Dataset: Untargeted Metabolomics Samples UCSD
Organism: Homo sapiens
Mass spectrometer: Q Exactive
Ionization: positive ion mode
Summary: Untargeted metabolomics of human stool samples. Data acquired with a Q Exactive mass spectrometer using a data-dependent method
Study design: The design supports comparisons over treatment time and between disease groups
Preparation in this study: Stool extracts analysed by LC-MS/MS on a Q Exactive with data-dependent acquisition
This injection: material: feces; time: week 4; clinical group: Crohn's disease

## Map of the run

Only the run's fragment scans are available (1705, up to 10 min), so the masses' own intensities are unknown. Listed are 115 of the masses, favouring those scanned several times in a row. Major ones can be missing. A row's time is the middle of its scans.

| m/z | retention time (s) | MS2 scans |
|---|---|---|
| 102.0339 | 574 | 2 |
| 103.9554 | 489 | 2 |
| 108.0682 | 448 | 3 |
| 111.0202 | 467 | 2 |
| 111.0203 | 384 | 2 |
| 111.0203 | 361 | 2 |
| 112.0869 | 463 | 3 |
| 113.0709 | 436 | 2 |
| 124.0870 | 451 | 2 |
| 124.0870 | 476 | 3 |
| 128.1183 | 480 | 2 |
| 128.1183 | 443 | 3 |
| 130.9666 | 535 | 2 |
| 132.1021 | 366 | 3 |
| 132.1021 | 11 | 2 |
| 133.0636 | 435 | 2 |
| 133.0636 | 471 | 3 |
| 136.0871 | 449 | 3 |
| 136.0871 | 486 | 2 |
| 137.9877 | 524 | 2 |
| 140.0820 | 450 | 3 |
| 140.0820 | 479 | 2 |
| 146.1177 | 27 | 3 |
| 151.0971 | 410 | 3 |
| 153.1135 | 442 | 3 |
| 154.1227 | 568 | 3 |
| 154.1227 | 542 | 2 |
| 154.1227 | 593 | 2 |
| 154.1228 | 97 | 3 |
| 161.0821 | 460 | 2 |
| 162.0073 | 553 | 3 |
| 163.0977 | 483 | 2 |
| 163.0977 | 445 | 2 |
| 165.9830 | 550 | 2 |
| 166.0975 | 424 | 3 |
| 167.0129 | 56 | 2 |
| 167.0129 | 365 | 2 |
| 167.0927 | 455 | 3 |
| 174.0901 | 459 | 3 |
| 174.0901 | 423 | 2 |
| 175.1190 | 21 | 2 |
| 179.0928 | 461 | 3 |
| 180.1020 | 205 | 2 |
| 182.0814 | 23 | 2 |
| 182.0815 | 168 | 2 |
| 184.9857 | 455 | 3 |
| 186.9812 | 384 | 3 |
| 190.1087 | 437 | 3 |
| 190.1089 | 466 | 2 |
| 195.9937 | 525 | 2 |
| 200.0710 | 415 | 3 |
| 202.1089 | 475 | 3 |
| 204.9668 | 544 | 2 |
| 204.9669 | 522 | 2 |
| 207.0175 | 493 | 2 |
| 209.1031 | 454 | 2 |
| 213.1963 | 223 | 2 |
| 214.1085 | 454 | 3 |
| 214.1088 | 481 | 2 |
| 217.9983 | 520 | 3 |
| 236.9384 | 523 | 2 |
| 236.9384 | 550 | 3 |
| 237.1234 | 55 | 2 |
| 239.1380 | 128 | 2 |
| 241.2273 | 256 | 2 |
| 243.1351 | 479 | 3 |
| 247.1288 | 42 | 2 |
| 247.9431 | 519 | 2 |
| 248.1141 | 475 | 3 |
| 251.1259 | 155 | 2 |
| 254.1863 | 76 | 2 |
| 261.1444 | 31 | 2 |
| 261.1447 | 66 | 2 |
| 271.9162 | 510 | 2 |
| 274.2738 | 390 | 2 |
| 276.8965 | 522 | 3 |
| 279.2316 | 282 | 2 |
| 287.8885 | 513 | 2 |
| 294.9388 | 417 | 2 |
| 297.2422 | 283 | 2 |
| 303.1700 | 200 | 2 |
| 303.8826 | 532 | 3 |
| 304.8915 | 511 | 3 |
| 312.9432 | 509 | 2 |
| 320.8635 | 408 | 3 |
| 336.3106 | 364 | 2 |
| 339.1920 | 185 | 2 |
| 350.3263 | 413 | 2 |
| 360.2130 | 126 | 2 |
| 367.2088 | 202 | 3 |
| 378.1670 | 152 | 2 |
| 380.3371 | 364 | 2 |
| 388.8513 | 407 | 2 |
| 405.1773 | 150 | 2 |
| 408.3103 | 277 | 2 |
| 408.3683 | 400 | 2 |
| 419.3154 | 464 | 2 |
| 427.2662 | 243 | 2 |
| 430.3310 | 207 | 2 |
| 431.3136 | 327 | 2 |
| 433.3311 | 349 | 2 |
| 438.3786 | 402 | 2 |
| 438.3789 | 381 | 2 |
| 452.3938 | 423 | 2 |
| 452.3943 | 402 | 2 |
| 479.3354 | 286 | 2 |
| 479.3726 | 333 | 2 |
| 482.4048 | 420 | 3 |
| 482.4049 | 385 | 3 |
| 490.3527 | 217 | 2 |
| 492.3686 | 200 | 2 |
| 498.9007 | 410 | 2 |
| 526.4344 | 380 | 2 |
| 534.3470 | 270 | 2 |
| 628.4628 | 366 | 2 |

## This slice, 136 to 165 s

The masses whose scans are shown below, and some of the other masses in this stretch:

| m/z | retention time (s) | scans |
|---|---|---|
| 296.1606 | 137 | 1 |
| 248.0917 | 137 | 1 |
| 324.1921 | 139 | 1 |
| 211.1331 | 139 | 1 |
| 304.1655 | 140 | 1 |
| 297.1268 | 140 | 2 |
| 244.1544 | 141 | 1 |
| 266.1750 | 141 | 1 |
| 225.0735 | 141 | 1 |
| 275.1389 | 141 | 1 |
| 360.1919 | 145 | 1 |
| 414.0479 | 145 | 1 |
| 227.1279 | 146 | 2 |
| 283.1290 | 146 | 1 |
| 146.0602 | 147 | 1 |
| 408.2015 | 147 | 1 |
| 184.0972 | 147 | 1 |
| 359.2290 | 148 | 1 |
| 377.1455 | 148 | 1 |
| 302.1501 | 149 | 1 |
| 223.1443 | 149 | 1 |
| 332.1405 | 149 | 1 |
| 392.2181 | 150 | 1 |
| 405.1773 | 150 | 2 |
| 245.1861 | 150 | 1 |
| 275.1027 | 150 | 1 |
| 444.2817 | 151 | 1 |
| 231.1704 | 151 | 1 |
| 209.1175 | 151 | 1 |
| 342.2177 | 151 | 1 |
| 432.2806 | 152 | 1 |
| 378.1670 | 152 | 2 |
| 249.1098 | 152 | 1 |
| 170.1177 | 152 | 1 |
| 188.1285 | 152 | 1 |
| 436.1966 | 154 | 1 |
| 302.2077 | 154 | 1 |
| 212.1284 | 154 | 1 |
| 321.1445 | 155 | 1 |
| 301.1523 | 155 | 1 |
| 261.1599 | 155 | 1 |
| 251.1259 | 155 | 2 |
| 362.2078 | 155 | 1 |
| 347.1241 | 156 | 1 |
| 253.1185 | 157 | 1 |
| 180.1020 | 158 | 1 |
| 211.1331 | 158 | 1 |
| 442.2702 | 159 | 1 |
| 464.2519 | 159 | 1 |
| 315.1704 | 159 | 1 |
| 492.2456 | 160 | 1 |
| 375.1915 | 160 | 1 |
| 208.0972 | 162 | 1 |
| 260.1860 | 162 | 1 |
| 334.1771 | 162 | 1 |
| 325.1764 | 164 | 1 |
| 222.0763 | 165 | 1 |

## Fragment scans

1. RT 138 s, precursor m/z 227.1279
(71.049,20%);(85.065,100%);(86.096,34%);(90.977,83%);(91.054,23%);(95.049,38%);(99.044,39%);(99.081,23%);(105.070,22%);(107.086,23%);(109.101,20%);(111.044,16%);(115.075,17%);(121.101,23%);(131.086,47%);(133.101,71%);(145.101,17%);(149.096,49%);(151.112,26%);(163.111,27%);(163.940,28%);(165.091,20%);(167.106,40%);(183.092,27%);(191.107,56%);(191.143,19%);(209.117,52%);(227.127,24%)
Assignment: Mass differences fit H2O to 209.117, 2 H2O to 191.107, C2H4O2 to 167.106, CH2O2 + H2O to 163.111. Low-mass fragments fit 151.112 C10H15O+, 149.096 C10H13O+, 133.101 C10H13+, 121.101 C9H13+, 115.075 C6H11O2+, 111.044 C6H7O2+, 109.101 C8H13+, 107.086 C8H11+, 105.070 C8H9+, 99.081 C6H11O+, 99.044 C5H7O2+, 95.049 C6H7O+, 91.054 C7H7+, 86.096 C5H12N+, 85.065 C5H9O+, 71.049 C4H7O+. Possible markers: 91.054 (benzyl or tropylium), 86.096 (leucine or isoleucine immonium).

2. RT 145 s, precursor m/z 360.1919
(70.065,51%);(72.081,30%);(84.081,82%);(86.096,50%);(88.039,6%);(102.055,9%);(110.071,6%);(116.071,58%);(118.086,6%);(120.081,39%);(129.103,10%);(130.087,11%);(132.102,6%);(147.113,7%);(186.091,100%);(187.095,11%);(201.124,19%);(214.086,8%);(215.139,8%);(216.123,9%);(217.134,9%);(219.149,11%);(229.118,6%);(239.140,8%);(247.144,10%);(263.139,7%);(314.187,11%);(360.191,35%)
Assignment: Composition C19H26N3O4+; not identified further.
Peak formulas, by exact mass:
- 70.065 = C4H8N+
- 72.081 = C4H10N+
- 84.081 = C5H10N+
- 86.096 = C5H12N+
- 88.039 = C3H6NO2+
- 102.055 = C4H8NO2+
- 110.071 = C5H8N3+
- 116.071 = C5H10NO2+
- 118.086 = C5H12NO2+
- 120.081 = C8H10N+
- 129.103 = C6H13N2O+
- 130.087 = C6H12NO2+
- 132.102 = C6H14NO2+
- 147.113 = C6H15N2O2+
- 186.091 = C12H12NO+
- 201.124 = C9H17N2O3+
- 214.086 = C13H12NO2+
- 215.139 = C10H19N2O3+
- 216.123 = C10H18NO4+
- 217.134 = C13H17N2O+
- 219.149 = C13H19N2O+
- 229.118 = C10H17N2O4+
- 239.140 = C12H19N2O3+
- 247.144 = C14H19N2O2+
- 263.139 = C14H19N2O3+ (C5H7NO lost)
- 314.187 = C18H24N3O2+ (CH2O2 lost)
- 360.191 = C19H26N3O4+ precursor

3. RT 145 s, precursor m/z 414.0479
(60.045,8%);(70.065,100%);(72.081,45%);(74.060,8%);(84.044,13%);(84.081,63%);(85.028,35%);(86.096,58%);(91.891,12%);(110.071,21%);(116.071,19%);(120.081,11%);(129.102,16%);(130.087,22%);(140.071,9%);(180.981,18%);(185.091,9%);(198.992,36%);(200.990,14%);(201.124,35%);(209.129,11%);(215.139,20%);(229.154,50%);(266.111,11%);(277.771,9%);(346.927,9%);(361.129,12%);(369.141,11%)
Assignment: Composition C12H23Cl3NO8+; not identified further. This scan alone may not settle the call.
Peak formulas, by exact mass:
- 85.028 = C4H5O2+
- 180.981 = C6H7Cl2O2+
- 198.992 = C6H9Cl2O3+

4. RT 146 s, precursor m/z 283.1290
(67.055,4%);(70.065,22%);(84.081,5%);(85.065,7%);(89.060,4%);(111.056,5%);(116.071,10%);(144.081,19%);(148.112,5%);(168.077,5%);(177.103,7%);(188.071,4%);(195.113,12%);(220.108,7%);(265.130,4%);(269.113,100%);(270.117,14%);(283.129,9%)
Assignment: Low-mass fragments fit 144.081 C10H10N+, 116.071 C5H10NO2+, 111.056 C5H7N2O+, 85.065 C5H9O+, 70.065 C4H8N+. Possible markers: 70.065 (proline immonium). Ranked ion formulas (unconfirmed): C13H19N2O5+ 0.50.

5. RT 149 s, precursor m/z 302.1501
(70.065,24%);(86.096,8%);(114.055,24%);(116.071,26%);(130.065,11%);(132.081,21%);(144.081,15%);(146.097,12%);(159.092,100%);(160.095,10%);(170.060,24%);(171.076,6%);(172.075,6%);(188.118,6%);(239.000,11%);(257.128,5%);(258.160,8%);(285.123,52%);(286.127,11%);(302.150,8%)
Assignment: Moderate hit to trp-pro, N1(C(=O)C(N)Cc2c[nH]c3ccccc23)CCCC1C(=O)O; C16H19N3O3 as [M+H]+. The formula is firmer than the structure.
Peak formulas, by exact mass:
- 132.081 = C9H10N+
- 144.081 = C10H10N+
- 159.092 = C10H11N2+
- 170.060 = C11H8NO+
- 257.128 = C15H17N2O2+ (CH3NO lost)
- 285.123 = C16H17N2O3+ (NH3 lost)
- 302.150 = C16H20N3O3+ precursor

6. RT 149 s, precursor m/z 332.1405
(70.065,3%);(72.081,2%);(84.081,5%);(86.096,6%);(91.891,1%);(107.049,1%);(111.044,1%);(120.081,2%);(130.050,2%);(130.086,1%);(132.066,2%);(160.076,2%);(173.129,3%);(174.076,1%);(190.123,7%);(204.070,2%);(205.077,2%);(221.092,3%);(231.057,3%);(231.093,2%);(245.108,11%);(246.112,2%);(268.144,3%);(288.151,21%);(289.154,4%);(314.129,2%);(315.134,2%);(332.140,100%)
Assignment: C17H19FN3O3+; most likely C17H18FN3O3 as [M+H]+. No structure assigned.
Peak formulas, by exact mass:
- 70.065 = C4H8N+
- 72.081 = C4H10N+
- 84.081 = C5H10N+
- 86.096 = C5H12N+
- 107.049 = C7H7O+
- 120.081 = C8H10N+
- 130.050 = C5H8NO3+
- 130.086 = C6H12NO2+
- 132.066 = C5H10NO3+
- 160.076 = C10H10NO+
- 190.123 = C12H16NO+
- 205.077 = C11H10FN2O+
- 221.092 = C11H13N2O3+
- 231.057 = C12H8FN2O2+
- 268.144 = C16H18N3O+ (CHFO2 lost)
- 288.151 = C16H19FN3O+ (CO2 lost)
- 314.129 = C17H17FN3O2+ (H2O lost)
- 332.140 = C17H19FN3O3+ precursor

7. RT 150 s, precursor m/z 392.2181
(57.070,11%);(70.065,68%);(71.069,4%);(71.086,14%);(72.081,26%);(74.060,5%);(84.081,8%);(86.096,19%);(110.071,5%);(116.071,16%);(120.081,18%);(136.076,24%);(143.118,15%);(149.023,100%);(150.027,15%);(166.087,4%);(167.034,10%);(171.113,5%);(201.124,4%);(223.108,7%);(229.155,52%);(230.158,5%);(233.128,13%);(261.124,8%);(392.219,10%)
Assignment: C20H30N3O5+; most likely C20H29N3O5 as [M+H]+. No structure assigned.
Peak formulas, by exact mass:
- 57.070 = C4H9+
- 70.065 = C4H8N+
- 71.086 = C5H11+
- 72.081 = C4H10N+
- 74.060 = C3H8NO+
- 84.081 = C5H10N+
- 86.096 = C5H12N+
- 110.071 = C5H8N3+
- 116.071 = C5H10NO2+
- 120.081 = C8H10N+
- 136.076 = C8H10NO+
- 143.118 = C7H15N2O+
- 149.023 = C8H5O3+
- 166.087 = C9H12NO2+
- 167.034 = C8H7O4+
- 171.113 = C8H15N2O2+
- 201.124 = C9H17N2O3+
- 223.108 = C11H15N2O3+
- 229.155 = C11H21N2O3+
- 233.128 = C13H17N2O2+
- 261.124 = C14H17N2O3+
- 392.219 = C20H30N3O5+ precursor

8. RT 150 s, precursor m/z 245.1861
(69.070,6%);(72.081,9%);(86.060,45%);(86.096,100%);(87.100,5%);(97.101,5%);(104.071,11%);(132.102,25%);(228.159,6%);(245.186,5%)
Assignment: C12H25N2O3+; most likely C12H24N2O3 as [M+H]+. No structure assigned. Class: Carboxylic acids and derivatives.
Ranked candidates for C12H24N2O3 [M+H]+:
- Leucylleucine, CC(C)CC(N)C(=O)NC(CC(C)C)C(=O)O (14%)
- H-Leu-Ile-OH, CCC(C)C(NC(=O)C(N)CC(C)C)C(=O)O (3%)
- not listed (83%)
Peak formulas, by exact mass:
- 69.070 = C5H9+
- 72.081 = C4H10N+
- 86.060 = C4H8NO+
- 86.096 = C5H12N+
- 97.101 = C7H13+
- 104.071 = C4H10NO2+
- 132.102 = C6H14NO2+
- 228.159 = C12H22NO3+ (NH3 lost)
- 245.186 = C12H25N2O3+ precursor

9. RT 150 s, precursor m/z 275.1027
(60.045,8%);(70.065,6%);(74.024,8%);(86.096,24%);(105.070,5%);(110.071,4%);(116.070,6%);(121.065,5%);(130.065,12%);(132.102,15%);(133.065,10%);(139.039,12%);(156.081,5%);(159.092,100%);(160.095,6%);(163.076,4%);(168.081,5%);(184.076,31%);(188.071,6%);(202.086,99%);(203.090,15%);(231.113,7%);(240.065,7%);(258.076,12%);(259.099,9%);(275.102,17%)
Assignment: Formula C14H14N2O4 ([M+H]+), rings plus double bonds: 9. No structure assigned.
Peak formulas, by exact mass:
- 60.045 = C2H6NO+
- 70.065 = C4H8N+
- 74.024 = C2H4NO2+
- 105.070 = C8H9+
- 116.070 = C5H10NO2+
- 121.065 = C8H9O+
- 130.065 = C9H8N+
- 133.065 = C9H9O+
- 139.039 = C7H7O3+
- 156.081 = C11H10N+
- 159.092 = C10H11N2+
- 163.076 = C10H11O2+
- 168.081 = C12H10N+
- 184.076 = C12H10NO+ (C2H5NO3 lost)
- 188.071 = C11H10NO2+ (C3H5NO2 lost)
- 202.086 = C12H12NO2+ (C2H3NO2 lost)
- 231.113 = C13H15N2O2+ (CO2 lost)
- 240.065 = C14H10NO3+ (H2O + NH3 lost)
- 258.076 = C14H12NO4+ (NH3 lost)
- 275.102 = C14H15N2O4+ precursor

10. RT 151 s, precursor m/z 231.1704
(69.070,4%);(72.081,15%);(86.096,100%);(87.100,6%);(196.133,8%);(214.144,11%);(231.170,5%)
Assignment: Composition C11H23N2O3+; not identified further. Class: Carboxylic acids and derivatives.
Peak formulas, by exact mass:
- 69.070 = C5H9+
- 72.081 = C4H10N+
- 86.096 = C5H12N+
- 196.133 = C11H18NO2+ (H2O + NH3 lost)
- 214.144 = C11H20NO3+ (NH3 lost)
- 231.170 = C11H23N2O3+ precursor

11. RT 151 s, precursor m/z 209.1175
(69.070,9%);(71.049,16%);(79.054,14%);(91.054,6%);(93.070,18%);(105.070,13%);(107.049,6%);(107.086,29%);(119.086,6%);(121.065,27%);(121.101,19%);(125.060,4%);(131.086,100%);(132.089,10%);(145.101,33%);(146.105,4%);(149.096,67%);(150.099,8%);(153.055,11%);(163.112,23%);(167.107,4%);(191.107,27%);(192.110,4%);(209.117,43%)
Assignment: Composition C12H17O3+; not identified further.
Peak formulas, by exact mass:
- 69.070 = C5H9+
- 71.049 = C4H7O+
- 79.054 = C6H7+
- 91.054 = C7H7+
- 93.070 = C7H9+
- 105.070 = C8H9+
- 107.049 = C7H7O+
- 107.086 = C8H11+
- 119.086 = C9H11+ (C3H6O3 lost)
- 121.065 = C8H9O+ (C4H8O2 lost)
- 121.101 = C9H13+ (C3H4O3 lost)
- 125.060 = C7H9O2+ (C5H8O lost)
- 131.086 = C10H11+ (C2H6O3 lost)
- 145.101 = C11H13+ (CH2O2 + H2O lost)
- 149.096 = C10H13O+ (C2H4O2 lost)
- 153.055 = C8H9O3+ (C4H8 lost)
- 163.112 = C11H15O+ (CH2O2 lost)
- 167.107 = C10H15O2+ (C2H2O lost)
- 191.107 = C12H15O2+ (H2O lost)
- 209.117 = C12H17O3+ precursor

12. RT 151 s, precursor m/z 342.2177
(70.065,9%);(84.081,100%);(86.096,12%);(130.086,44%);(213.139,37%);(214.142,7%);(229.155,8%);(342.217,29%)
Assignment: Ranked ion formulas (unconfirmed): C20H28N3O2+ 0.66. The first would be C20H27N3O2 as [M+H]+. Assuming C20H28N3O2+: assigned product ions: 213.139 C14H17N2+, 130.086 C6H12NO2+, 86.096 C5H12N+, 84.081 C5H10N+, 70.065 C4H8N+.

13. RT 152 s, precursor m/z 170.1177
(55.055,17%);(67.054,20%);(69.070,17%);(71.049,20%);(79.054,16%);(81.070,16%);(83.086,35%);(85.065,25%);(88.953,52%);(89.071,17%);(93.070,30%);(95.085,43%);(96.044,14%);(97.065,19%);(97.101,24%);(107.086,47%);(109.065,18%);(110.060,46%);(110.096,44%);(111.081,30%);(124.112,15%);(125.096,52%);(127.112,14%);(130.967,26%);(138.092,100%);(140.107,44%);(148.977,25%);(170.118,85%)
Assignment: Composition C9H16NO2+; not identified further.
Peak formulas, by exact mass:
- 55.055 = C4H7+
- 67.054 = C5H7+
- 69.070 = C5H9+
- 71.049 = C4H7O+ (C5H9NO lost)
- 79.054 = C6H7+ (C3H9NO2 lost)
- 81.070 = C6H9+ (C3H7NO2 lost)
- 83.086 = C6H11+ (C3H5NO2 lost)
- 85.065 = C5H9O+ (C4H7NO lost)
- 93.070 = C7H9+ (C2H7NO2 lost)
- 95.085 = C7H11+ (C2H5NO2 lost)
- 96.044 = C5H6NO+ (C4H10O lost)
- 97.065 = C6H9O+ (C3H7NO lost)
- 97.101 = C7H13+ (C2H3NO2 lost)
- 107.086 = C8H11+ (CH5NO2 lost)
- 109.065 = C7H9O+ (C2H7NO lost)
- 110.060 = C6H8NO+ (C3H8O lost)
- 110.096 = C7H12N+ (C2H4O2 lost)
- 111.081 = C7H11O+ (C2H5NO lost)
- 124.112 = C8H14N+ (CH2O2 lost)
- 125.096 = C8H13O+ (CH3NO lost)
- 127.112 = C8H15O+ (HNCO lost)
- 138.092 = C8H12NO+ (CH4O lost)
- 140.107 = C8H14NO+ (CH2O lost)
- 170.118 = C9H16NO2+ precursor

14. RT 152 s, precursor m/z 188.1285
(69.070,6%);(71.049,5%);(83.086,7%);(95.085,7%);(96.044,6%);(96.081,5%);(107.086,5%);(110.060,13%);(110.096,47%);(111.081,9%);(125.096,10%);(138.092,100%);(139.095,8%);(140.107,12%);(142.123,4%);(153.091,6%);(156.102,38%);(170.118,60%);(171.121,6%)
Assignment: C9H18NO3+; most likely C9H17NO3 as [M+H]+. No structure assigned.
Peak formulas, by exact mass:
- 69.070 = C5H9+
- 71.049 = C4H7O+
- 83.086 = C6H11+
- 95.085 = C7H11+ (C2H7NO3 lost)
- 96.044 = C5H6NO+
- 96.081 = C6H10N+ (C3H8O3 lost)
- 107.086 = C8H11+
- 110.060 = C6H8NO+
- 110.096 = C7H12N+ (C2H6O3 lost)
- 111.081 = C7H11O+ (C2H7NO2 lost)
- 125.096 = C8H13O+ (CH5NO2 lost)
- 138.092 = C8H12NO+
- 140.107 = C8H14NO+ (CH4O2 lost)
- 142.123 = C8H16NO+ (CH2O2 lost)
- 153.091 = C9H13O2+ (H2O + NH3 lost)
- 156.102 = C8H14NO2+ (CH4O lost)
- 170.118 = C9H16NO2+ (H2O lost)

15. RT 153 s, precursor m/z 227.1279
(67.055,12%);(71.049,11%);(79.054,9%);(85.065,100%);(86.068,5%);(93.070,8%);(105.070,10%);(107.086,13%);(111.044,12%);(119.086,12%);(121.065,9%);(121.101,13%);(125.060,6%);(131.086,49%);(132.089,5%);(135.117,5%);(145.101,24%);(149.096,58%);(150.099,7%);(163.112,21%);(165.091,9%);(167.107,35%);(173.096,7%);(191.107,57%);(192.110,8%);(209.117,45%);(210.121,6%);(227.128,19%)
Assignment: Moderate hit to 12-hydroxyjasmonic acid, O=C(O)CC1CCC(=O)C1CC=CCCO; C12H18O4 as [M+H]+. The formula is firmer than the structure.
Peak formulas, by exact mass:
- 67.055 = C5H7+
- 71.049 = C4H7O+
- 79.054 = C6H7+
- 85.065 = C5H9O+
- 93.070 = C7H9+
- 105.070 = C8H9+
- 111.044 = C6H7O2+
- 119.086 = C9H11+
- 125.060 = C7H9O2+
- 131.086 = C10H11+
- 145.101 = C11H13+
- 149.096 = C10H13O+ (C2H6O3 lost)
- 163.112 = C11H15O+ (CH2O2 + H2O lost)
- 165.091 = C10H13O2+ (C2H6O2 lost)
- 167.107 = C10H15O2+ (C2H4O2 lost)
- 173.096 = C12H13O+ (3 H2O lost)
- 191.107 = C12H15O2+ (2 H2O lost)
- 209.117 = C12H17O3+ (H2O lost)
- 227.128 = C12H19O4+ precursor

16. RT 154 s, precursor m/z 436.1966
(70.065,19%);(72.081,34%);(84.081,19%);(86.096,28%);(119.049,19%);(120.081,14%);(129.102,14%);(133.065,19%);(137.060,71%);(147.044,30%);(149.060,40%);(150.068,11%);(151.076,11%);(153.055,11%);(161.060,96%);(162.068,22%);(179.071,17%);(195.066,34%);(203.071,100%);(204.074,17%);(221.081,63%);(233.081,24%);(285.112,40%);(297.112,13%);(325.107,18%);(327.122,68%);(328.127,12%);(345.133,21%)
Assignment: Composition C22H30NO8+; not identified further.
Peak formulas, by exact mass:
- 119.049 = C8H7O+
- 133.065 = C9H9O+
- 137.060 = C8H9O2+
- 147.044 = C9H7O2+
- 149.060 = C9H9O2+
- 150.068 = C9H10O2+•
- 151.076 = C9H11O2+
- 153.055 = C8H9O3+
- 161.060 = C10H9O2+
- 162.068 = C10H10O2+•
- 179.071 = C10H11O3+
- 195.066 = C10H11O4+
- 203.071 = C12H11O3+
- 221.081 = C12H13O4+
- 233.081 = C13H13O4+
- 285.112 = C17H17O4+
- 325.107 = C19H17O5+
- 327.122 = C19H19O5+
- 345.133 = C19H21O6+ (C3H9NO2 lost)

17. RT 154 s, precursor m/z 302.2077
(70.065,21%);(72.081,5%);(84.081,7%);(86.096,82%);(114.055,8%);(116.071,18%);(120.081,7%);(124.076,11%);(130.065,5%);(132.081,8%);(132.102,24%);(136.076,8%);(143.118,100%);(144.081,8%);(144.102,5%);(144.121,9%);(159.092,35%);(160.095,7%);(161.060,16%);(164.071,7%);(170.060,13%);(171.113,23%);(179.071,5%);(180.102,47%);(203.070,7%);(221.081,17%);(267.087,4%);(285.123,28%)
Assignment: C14H28N3O4+; most likely C14H27N3O4 as [M+H]+. No structure assigned.
Ranked candidates for C14H27N3O4 [M+H]+:
- Gly-Ile-Ile, CCC(C)C(NC(=O)C(NC(=O)CN)C(C)CC)C(=O)O (7%)
- Gly-Leu-Ile, CCC(C)C(NC(=O)C(CC(C)C)NC(=O)CN)C(=O)O (4%)
- Gly-Ile-Leu, CCC(C)C(NC(=O)CN)C(=O)NC(CC(C)C)C(=O)O (3%)
- not listed (86%)
Peak formulas, by exact mass:
- 70.065 = C4H8N+
- 72.081 = C4H10N+
- 84.081 = C5H10N+
- 86.096 = C5H12N+
- 114.055 = C5H8NO2+
- 116.071 = C5H10NO2+
- 120.081 = C8H10N+
- 124.076 = C7H10NO+
- 130.065 = C9H8N+
- 132.081 = C9H10N+
- 132.102 = C6H14NO2+
- 136.076 = C8H10NO+
- 143.118 = C7H15N2O+
- 144.081 = C10H10N+
- 144.102 = C7H14NO2+
- 159.092 = C10H11N2+
- 161.060 = C10H9O2+
- 164.071 = C9H10NO2+
- 171.113 = C8H15N2O2+

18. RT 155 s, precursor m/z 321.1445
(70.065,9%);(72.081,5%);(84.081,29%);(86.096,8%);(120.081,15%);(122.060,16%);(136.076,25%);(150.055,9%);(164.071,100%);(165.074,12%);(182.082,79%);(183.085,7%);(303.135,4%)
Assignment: Ion formula probably C16H21N2O5+. Another ion of the same compound would help confirm this.
Peak formulas, by exact mass:
- 70.065 = C4H8N+
- 72.081 = C4H10N+
- 84.081 = C5H10N+
- 86.096 = C5H12N+
- 120.081 = C8H10N+
- 122.060 = C7H8NO+
- 136.076 = C8H10NO+
- 150.055 = C8H8NO2+
- 164.071 = C9H10NO2+
- 182.082 = C9H12NO3+
- 303.135 = C16H19N2O4+ (H2O lost)

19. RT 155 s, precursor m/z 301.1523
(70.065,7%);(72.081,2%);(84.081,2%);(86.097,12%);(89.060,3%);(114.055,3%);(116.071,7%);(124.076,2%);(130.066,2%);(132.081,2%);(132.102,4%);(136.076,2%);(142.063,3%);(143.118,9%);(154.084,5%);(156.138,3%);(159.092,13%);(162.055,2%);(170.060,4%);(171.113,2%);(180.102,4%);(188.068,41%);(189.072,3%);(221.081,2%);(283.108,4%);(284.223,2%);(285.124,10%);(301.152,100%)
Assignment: C15H22N2NaO3+; most likely C15H22N2O3 as [M+Na]+. No structure assigned.
Peak formulas, by exact mass:
- 70.065 = C4H8N+
- 72.081 = C4H10N+
- 84.081 = C5H10N+
- 86.097 = C5H12N+
- 114.055 = C5H8NO2+
- 116.071 = C5H10NO2+
- 124.076 = C7H10NO+
- 130.066 = C9H8N+
- 132.081 = C9H10N+
- 132.102 = C6H14NO2+
- 136.076 = C8H10NO+
- 142.063 = C8H9NNa+
- 143.118 = C7H15N2O+
- 154.084 = C6H13NNaO2+
- 156.138 = C9H18NO+
- 159.092 = C10H11N2+
- 162.055 = C9H8NO2+
- 171.113 = C8H15N2O2+
- 180.102 = C10H14NO2+
- 188.068 = C9H11NNaO2+
- 301.152 = C15H22N2NaO3+ precursor

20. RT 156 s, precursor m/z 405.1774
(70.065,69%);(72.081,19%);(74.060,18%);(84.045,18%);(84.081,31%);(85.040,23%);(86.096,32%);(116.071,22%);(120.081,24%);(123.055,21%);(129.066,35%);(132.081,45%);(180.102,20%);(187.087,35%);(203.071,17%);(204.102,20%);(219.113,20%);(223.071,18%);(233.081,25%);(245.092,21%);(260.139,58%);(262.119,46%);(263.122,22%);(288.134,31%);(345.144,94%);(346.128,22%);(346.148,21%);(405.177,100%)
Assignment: Low-mass fragments fit 132.081 C9H10N+, 129.066 C5H9N2O2+, 123.055 C6H7N2O+, 120.081 C8H10N+, 116.071 C5H10NO2+, 86.096 C5H12N+, 85.040 C3H5N2O+, 84.081 C5H10N+, 84.045 C4H6NO+, 74.060 C3H8NO+, 72.081 C4H10N+, 70.065 C4H8N+. Possible markers: 120.081 (phenylalanine immonium), 86.096 (leucine or isoleucine immonium), 84.081 (lysine or pipecolate immonium). Ranked ion formulas (unconfirmed): C19H25N4O6+ 0.13.

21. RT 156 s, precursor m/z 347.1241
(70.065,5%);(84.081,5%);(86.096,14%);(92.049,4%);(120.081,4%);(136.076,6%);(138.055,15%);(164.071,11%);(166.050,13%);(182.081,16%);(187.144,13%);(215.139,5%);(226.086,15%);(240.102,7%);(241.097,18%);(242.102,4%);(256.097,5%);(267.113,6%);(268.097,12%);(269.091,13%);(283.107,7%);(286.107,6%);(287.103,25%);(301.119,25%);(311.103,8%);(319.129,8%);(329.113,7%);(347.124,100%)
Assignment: C17H19N2O6+; most likely C17H18N2O6 as [M+H]+. No structure assigned.
Peak formulas, by exact mass:
- 70.065 = C4H8N+
- 84.081 = C5H10N+
- 86.096 = C5H12N+
- 92.049 = C6H6N+
- 120.081 = C8H10N+
- 136.076 = C8H10NO+
- 138.055 = C7H8NO2+
- 164.071 = C9H10NO2+
- 166.050 = C8H8NO3+
- 182.081 = C9H12NO3+
- 226.086 = C14H12NO2+
- 240.102 = C15H14NO2+
- 241.097 = C14H13N2O2+
- 256.097 = C15H14NO3+ (C2H5NO3 lost)
- 267.113 = C16H15N2O2+ (CH4O4 lost)
- 268.097 = C16H14NO3+ (CH5NO3 lost)
- 283.107 = C16H15N2O3+ (CH2O2 + H2O lost)
- 286.107 = C16H16NO4+ (CH3NO2 lost)
- 287.103 = C15H15N2O4+ (C2H4O2 lost)
- 301.119 = C16H17N2O4+ (CH2O2 lost)
- 311.103 = C17H15N2O4+ (2 H2O lost)
- 319.129 = C16H19N2O5+ (CO lost)
- 329.113 = C17H17N2O5+ (H2O lost)
- 347.124 = C17H19N2O6+ precursor

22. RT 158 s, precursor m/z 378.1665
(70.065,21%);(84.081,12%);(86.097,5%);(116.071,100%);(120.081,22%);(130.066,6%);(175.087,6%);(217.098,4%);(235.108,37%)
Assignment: Tentatively Phe-Asp-Pro, NC(Cc1ccccc1)C(=O)NC(CC(=O)O)C(=O)N1CCCC1C(=O)O or a related isomer (C18H23N3O6, [M+H]+).
Peak formulas, by exact mass:
- 70.065 = C4H8N+
- 84.081 = C5H10N+
- 86.097 = C5H12N+
- 116.071 = C5H10NO2+
- 120.081 = C8H10N+
- 130.066 = C9H8N+
- 175.087 = C10H11N2O+
- 217.098 = C12H13N2O2+
- 235.108 = C12H15N2O3+

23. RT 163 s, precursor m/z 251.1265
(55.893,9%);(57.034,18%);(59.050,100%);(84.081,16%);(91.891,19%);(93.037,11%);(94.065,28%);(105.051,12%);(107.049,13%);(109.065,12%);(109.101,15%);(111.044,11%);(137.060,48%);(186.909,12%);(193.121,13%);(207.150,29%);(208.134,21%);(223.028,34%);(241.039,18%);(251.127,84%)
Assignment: Low-mass fragments fit 137.060 C8H9O2+, 111.044 C6H7O2+, 109.101 C8H13+, 109.065 C7H9O+, 107.049 C7H7O+, 94.065 C6H8N+, 84.081 C5H10N+, 59.050 C3H7O+, 57.034 C3H5O+. Possible markers: 84.081 (lysine or pipecolate immonium).

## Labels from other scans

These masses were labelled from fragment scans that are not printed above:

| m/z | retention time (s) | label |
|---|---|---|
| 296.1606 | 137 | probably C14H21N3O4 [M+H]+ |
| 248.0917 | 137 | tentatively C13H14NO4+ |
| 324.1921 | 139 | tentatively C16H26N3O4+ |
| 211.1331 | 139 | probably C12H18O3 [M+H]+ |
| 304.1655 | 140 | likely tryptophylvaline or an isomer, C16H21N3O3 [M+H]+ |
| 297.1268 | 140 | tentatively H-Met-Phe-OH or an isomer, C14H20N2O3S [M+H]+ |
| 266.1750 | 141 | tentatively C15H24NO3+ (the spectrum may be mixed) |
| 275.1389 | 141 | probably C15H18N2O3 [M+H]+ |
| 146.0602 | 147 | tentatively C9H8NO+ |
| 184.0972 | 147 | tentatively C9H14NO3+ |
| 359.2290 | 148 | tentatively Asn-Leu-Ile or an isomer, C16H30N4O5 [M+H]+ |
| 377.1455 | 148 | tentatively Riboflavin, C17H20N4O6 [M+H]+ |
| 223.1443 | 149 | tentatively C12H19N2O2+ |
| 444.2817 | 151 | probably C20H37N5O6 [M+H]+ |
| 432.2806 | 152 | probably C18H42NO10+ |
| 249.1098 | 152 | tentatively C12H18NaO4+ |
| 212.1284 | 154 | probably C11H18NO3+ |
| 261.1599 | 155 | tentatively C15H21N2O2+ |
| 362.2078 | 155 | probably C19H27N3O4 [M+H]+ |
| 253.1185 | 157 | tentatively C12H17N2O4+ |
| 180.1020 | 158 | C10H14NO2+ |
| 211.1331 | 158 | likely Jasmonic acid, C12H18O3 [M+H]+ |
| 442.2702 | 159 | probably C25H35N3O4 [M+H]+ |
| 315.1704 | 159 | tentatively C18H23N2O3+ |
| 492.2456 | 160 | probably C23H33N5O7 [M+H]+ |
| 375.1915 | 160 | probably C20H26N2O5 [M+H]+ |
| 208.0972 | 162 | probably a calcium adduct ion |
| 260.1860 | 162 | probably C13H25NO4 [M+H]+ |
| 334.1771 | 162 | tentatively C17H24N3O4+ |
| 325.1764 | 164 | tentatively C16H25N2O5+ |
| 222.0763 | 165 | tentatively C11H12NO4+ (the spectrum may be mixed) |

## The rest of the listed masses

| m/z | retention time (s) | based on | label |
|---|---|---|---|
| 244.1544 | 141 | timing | probably [M+NH4]+ of the molecule that gives 227.1279 (tentatively 12-hydroxyjasmonic acid or an isomer) |
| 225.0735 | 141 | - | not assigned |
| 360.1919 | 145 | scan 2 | C19H26N3O4+ |
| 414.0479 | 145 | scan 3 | probably C12H23Cl3NO8+ |
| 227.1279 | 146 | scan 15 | tentatively 12-hydroxyjasmonic acid or an isomer, C12H18O4 [M+H]+ |
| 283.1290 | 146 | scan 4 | not assigned |
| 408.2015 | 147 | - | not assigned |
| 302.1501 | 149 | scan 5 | tentatively trp-pro or an isomer, C16H19N3O3 [M+H]+ |
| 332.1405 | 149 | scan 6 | probably C17H18FN3O3 [M+H]+ |
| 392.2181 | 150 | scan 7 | probably C20H29N3O5 [M+H]+ |
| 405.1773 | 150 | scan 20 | not assigned |
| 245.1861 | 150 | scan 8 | probably C12H24N2O3 [M+H]+ |
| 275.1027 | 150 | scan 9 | probably C14H14N2O4 [M+H]+ |
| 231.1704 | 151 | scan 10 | C11H23N2O3+ |
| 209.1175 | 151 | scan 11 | C12H17O3+ |
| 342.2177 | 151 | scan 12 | not assigned |
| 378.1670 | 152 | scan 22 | tentatively Phe-Asp-Pro or an isomer, C18H23N3O6 [M+H]+ |
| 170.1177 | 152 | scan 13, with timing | probably [M+H-H2O]+ of the molecule that gives 188.1285 (C9H17NO3) |
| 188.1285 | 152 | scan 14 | probably C9H17NO3 [M+H]+ |
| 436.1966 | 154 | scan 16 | C22H30NO8+ |
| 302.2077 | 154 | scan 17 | probably C14H27N3O4 [M+H]+ |
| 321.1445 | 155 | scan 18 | tentatively C16H21N2O5+ |
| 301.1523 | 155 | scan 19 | probably C15H22N2O3 [M+Na]+ |
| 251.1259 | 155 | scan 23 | not assigned |
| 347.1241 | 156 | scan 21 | probably C17H18N2O6 [M+H]+ |
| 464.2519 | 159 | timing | probably [M+Na]+ of the molecule that gives 442.2702 (C25H35N3O4) |

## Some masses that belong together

- At 146 s, 2 masses probably come from one molecule, tentatively 12-hydroxyjasmonic acid or an isomer (C12H18O4): 227.1279 [M+H]+ and 244.1544 [M+NH4]+.
- At 152 s, 2 masses probably come from one molecule, C9H17NO3: 188.1285 [M+H]+ and 170.1177 [M+H-H2O]+.
- At 159 s, 2 masses probably come from one molecule, C25H35N3O4: 442.2702 [M+H]+ and 464.2519 [M+Na]+.